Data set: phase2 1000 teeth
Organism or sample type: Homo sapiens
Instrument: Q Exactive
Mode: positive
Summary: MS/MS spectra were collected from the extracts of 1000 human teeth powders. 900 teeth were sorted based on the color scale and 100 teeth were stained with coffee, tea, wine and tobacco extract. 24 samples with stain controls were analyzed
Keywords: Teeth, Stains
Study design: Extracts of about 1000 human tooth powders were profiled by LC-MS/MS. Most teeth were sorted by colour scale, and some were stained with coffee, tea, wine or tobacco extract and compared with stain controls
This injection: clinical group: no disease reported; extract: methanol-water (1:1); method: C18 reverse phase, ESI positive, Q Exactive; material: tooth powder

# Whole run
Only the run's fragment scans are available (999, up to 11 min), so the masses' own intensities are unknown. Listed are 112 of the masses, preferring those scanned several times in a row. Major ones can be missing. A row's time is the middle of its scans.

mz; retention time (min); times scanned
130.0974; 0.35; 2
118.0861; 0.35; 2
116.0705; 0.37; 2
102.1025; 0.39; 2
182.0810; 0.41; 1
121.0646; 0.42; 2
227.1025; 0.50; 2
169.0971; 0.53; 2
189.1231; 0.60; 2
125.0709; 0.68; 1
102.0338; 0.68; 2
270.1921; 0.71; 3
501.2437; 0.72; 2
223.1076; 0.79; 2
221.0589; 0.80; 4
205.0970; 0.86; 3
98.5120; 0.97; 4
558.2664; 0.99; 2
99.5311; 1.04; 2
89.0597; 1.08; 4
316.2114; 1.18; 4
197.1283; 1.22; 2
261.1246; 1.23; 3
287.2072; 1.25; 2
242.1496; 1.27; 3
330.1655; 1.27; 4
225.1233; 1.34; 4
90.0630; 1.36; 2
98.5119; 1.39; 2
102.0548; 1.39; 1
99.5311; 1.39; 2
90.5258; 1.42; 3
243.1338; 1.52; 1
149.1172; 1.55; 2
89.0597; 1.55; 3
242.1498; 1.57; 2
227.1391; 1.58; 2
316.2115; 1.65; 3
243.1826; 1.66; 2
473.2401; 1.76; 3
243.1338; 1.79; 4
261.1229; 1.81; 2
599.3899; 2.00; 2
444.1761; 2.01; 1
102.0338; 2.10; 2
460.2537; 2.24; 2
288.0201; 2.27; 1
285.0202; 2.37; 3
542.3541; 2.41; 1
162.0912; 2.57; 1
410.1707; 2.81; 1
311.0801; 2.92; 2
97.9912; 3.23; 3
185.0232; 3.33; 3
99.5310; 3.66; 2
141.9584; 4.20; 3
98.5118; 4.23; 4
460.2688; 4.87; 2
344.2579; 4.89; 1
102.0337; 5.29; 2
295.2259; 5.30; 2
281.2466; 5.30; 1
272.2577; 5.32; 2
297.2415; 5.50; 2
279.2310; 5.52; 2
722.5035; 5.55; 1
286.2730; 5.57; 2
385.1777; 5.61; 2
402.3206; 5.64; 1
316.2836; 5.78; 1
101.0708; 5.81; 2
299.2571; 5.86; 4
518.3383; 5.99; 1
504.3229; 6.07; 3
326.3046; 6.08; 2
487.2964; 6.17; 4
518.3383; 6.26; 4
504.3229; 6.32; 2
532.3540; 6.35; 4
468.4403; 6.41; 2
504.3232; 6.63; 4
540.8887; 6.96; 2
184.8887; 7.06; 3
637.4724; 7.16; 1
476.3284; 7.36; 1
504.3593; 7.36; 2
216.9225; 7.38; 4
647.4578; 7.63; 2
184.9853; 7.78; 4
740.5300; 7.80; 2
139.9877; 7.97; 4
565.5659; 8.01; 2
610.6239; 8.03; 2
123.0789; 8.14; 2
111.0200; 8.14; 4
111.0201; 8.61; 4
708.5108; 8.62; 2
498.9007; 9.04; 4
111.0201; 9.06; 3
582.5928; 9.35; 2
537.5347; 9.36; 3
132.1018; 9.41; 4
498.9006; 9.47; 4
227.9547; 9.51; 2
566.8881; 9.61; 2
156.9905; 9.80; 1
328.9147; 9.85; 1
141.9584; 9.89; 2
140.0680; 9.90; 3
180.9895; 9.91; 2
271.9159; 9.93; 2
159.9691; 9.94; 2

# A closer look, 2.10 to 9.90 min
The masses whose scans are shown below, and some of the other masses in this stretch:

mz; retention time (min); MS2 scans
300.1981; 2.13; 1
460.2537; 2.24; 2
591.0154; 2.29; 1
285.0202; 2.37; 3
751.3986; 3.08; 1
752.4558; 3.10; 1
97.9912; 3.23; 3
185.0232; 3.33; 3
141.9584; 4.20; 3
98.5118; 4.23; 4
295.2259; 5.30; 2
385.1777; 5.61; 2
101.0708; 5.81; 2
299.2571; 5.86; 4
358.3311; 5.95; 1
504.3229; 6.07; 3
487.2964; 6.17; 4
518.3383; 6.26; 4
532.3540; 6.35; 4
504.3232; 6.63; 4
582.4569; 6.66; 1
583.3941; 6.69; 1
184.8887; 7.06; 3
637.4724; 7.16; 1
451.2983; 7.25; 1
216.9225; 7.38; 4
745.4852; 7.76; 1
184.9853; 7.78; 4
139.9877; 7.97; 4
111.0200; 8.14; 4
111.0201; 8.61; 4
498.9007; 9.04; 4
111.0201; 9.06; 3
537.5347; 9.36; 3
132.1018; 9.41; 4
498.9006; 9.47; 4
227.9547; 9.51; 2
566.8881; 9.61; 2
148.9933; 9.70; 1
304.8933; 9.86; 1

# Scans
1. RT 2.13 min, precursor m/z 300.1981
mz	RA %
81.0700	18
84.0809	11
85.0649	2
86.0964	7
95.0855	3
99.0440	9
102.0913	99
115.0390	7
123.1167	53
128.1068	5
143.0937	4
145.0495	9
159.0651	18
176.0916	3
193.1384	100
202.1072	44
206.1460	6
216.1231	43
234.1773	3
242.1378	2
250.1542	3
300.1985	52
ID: Small ions: 123.1167 C9H15+, 86.0964 C5H12N+, 84.0809 C5H10N+, 81.0700 C6H9+.

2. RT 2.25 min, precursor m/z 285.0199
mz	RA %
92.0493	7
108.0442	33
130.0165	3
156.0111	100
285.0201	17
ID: [M+H]+ of Sulfachloropyridazine (C10H9ClN4O2S); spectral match. c1(N)ccc(S(=O)(=O)Nc2ccc(Cl)nn2)cc1.
Peaks: 92.0493 = C6H6N+ (*c1ccc(N)cc1); 108.0442 = C6H6NO+; 130.0165 = C4H5ClN3+ (*Nc1ccc(Cl)nn1); 156.0111 = C6H6NO2S+ (*S(=O)(=O)c1ccc(N)cc1); 285.0201 = C10H10ClN4O2S+ precursor

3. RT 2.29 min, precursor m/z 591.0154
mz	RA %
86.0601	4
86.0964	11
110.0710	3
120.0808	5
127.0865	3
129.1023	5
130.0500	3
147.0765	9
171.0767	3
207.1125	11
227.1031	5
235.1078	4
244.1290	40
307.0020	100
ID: Comes out with scan 2, and the two masses fit one molecule, C10H9ClN4O2S, as [M+H]+ there and [2M+Na]+ here. Going by this scan only: Small ions: 147.0765 C5H11N2O3+, 120.0808 C8H10N+, 86.0964 C5H12N+.

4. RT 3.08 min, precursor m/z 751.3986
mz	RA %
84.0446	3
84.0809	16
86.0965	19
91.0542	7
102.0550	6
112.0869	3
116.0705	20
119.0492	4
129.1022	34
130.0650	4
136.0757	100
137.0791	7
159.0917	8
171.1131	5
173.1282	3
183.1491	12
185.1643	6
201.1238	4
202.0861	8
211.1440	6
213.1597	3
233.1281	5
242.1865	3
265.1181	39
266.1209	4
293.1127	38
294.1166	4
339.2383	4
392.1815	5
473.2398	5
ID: Small ions: 159.0917 C10H11N2+, 116.0705 C5H10NO2+, 102.0550 C4H8NO2+, 91.0542 C7H7+, 86.0965 C5H12N+, 84.0809 C5H10N+. Often a marker: 86.0965 (leucine or isoleucine immonium), 84.0809 (lysine or pipecolate immonium); isomers are possible.

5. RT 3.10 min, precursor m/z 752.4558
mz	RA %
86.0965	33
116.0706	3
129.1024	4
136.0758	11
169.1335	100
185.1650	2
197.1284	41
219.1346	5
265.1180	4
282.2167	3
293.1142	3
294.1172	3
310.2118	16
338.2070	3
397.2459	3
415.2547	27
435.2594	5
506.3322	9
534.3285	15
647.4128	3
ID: Small ions: 136.0758 C8H10NO+, 86.0965 C5H12N+. Often a marker: 86.0965 (leucine or isoleucine immonium); isomers are possible.

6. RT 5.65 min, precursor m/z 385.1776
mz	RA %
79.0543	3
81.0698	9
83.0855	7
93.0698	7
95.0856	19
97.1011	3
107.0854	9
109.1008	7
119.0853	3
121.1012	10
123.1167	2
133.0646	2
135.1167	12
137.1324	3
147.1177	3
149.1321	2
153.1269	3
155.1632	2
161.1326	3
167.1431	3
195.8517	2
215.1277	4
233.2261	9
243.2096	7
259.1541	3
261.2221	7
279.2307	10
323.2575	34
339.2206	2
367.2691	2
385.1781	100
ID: Small ions: 161.1326 C12H17+, 149.1321 C11H17+, 147.1177 C11H15+, 137.1324 C10H17+, 135.1167 C10H15+, 123.1167 C9H15+, 121.1012 C9H13+, 119.0853 C9H11+, 109.1008 C8H13+, 107.0854 C8H11+, 97.1011 C7H13+, 95.0856 C7H11+, 93.0698 C7H9+, 83.0855 C6H11+, 81.0698 C6H9+, 79.0543 C6H7+.

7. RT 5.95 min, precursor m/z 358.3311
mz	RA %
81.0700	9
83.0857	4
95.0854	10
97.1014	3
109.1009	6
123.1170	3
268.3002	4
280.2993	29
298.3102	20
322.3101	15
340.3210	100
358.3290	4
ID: Probably Cer 21:0;O2, C21H43NO3, as [M+H]+.
Peaks: 81.0700 = C6H9+; 95.0854 = C7H11+; 109.1009 = C8H13+; 280.2993 = C19H38N+ (loss of C2H6O3); 298.3102 = C19H40NO+ (loss of C2H4O2); 322.3101 = C21H40NO+ (loss of 2 H2O); 340.3210 = C21H42NO2+ (loss of H2O); 358.3290 = C21H44NO3+ precursor

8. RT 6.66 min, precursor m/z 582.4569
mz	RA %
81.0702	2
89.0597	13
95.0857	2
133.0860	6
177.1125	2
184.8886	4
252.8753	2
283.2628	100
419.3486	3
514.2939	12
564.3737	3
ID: Likely CCCCCCCCCCCCCCCC(=O)OCCOCCOCCOCCOCCOCCOCCO or a close isomer (C30H60O9, [M+NH4]+).
Peaks: 89.0597 = C4H9O2+; 133.0860 = C6H13O3+; 283.2628 = C18H35O2+

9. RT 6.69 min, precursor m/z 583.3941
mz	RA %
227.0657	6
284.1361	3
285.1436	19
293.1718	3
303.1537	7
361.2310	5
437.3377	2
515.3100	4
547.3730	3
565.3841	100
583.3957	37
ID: Neutral losses: H2O to 565.3841.

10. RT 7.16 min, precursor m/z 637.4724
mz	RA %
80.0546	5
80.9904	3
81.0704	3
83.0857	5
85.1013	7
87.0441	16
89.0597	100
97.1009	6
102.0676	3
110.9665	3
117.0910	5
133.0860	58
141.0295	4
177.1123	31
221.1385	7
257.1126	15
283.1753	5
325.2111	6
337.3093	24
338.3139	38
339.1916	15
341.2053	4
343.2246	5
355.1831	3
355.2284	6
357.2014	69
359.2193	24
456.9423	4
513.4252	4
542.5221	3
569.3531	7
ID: Small ions: 133.0860 C6H13O3+, 97.1009 C7H13+, 89.0597 C4H9O2+, 87.0441 C4H7O2+, 85.1013 C6H13+. Often a marker: 133.0860 (polyethylene glycol unit), 89.0597 (polyethylene glycol unit); isomers are possible.

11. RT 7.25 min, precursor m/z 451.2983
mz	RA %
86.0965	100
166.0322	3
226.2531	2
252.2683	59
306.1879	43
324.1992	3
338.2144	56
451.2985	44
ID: Small ions: 86.0965 C5H12N+. Often a marker: 86.0965 (leucine or isoleucine immonium); isomers are possible. Formula candidates: C25H43N2O3S+, score 0.45.

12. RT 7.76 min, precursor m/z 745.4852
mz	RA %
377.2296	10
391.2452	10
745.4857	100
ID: Ion formula probably C41H70NaO10+.
Peaks: 377.2296 = C20H34NaO5+; 391.2452 = C21H36NaO5+; 745.4857 = C41H70NaO10+ precursor

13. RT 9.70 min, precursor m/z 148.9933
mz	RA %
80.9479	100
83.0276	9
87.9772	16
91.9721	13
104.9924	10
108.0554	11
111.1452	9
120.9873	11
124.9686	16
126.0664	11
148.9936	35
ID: Likely inorganic or metal-containing ion.

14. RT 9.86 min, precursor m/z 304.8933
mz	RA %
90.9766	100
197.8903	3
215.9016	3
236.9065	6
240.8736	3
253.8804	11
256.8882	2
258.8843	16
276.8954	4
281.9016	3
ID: Likely inorganic or metal-containing ion.

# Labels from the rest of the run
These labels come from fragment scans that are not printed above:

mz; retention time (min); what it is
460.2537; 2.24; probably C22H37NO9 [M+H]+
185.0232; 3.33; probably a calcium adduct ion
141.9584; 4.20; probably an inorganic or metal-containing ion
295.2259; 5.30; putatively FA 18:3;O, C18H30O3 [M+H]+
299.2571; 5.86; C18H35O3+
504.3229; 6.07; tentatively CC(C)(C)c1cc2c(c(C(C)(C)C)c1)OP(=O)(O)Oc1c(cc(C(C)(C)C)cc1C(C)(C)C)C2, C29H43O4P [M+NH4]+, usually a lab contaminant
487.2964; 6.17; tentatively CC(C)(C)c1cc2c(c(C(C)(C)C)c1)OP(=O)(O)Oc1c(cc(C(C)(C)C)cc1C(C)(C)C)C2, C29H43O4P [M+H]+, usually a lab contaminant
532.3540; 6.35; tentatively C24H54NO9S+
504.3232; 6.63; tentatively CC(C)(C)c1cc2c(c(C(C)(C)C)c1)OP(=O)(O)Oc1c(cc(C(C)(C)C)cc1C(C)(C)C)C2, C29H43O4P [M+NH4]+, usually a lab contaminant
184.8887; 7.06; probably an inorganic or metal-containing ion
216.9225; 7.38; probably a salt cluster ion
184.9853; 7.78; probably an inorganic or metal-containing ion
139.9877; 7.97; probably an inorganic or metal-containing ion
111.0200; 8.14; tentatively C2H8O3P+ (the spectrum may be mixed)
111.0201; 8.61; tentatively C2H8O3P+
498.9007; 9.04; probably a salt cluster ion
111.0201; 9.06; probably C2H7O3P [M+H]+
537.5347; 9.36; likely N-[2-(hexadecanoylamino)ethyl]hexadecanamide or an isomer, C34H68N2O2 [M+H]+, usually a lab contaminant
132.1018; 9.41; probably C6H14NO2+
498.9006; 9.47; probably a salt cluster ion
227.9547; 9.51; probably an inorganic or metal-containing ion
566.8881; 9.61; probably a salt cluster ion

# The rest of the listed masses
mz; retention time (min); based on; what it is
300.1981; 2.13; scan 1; unassigned
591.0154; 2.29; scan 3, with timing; probably [2M+Na]+ of the molecule that gives 285.0202 (putatively Sulfachloropyridazine), often an added standard
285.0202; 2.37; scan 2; putatively Sulfachloropyridazine, C10H9ClN4O2S [M+H]+, often an added standard
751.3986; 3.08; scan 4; unassigned
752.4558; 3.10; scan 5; unassigned
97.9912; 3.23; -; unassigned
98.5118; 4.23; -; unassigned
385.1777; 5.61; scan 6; unassigned
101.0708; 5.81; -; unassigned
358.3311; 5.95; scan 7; likely Cer 21:0;O2, C21H43NO3 [M+H]+
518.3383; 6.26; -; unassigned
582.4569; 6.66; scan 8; likely CCCCCCCCCCCCCCCC(=O)OCCOCCOCCOCCOCCOCCOCCO or an isomer, C30H60O9 [M+NH4]+, usually a lab contaminant
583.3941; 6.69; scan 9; unassigned
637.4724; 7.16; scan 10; unassigned
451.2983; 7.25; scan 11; unassigned
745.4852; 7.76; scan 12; tentatively C41H70NaO10+
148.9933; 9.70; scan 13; probably an inorganic or metal-containing ion
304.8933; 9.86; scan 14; probably an inorganic or metal-containing ion

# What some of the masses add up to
- At 2.37 min, 2 masses probably come from one molecule, putatively Sulfachloropyridazine (C10H9ClN4O2S), often an added standard: 285.0202 [M+H]+ and 591.0154 [2M+Na]+.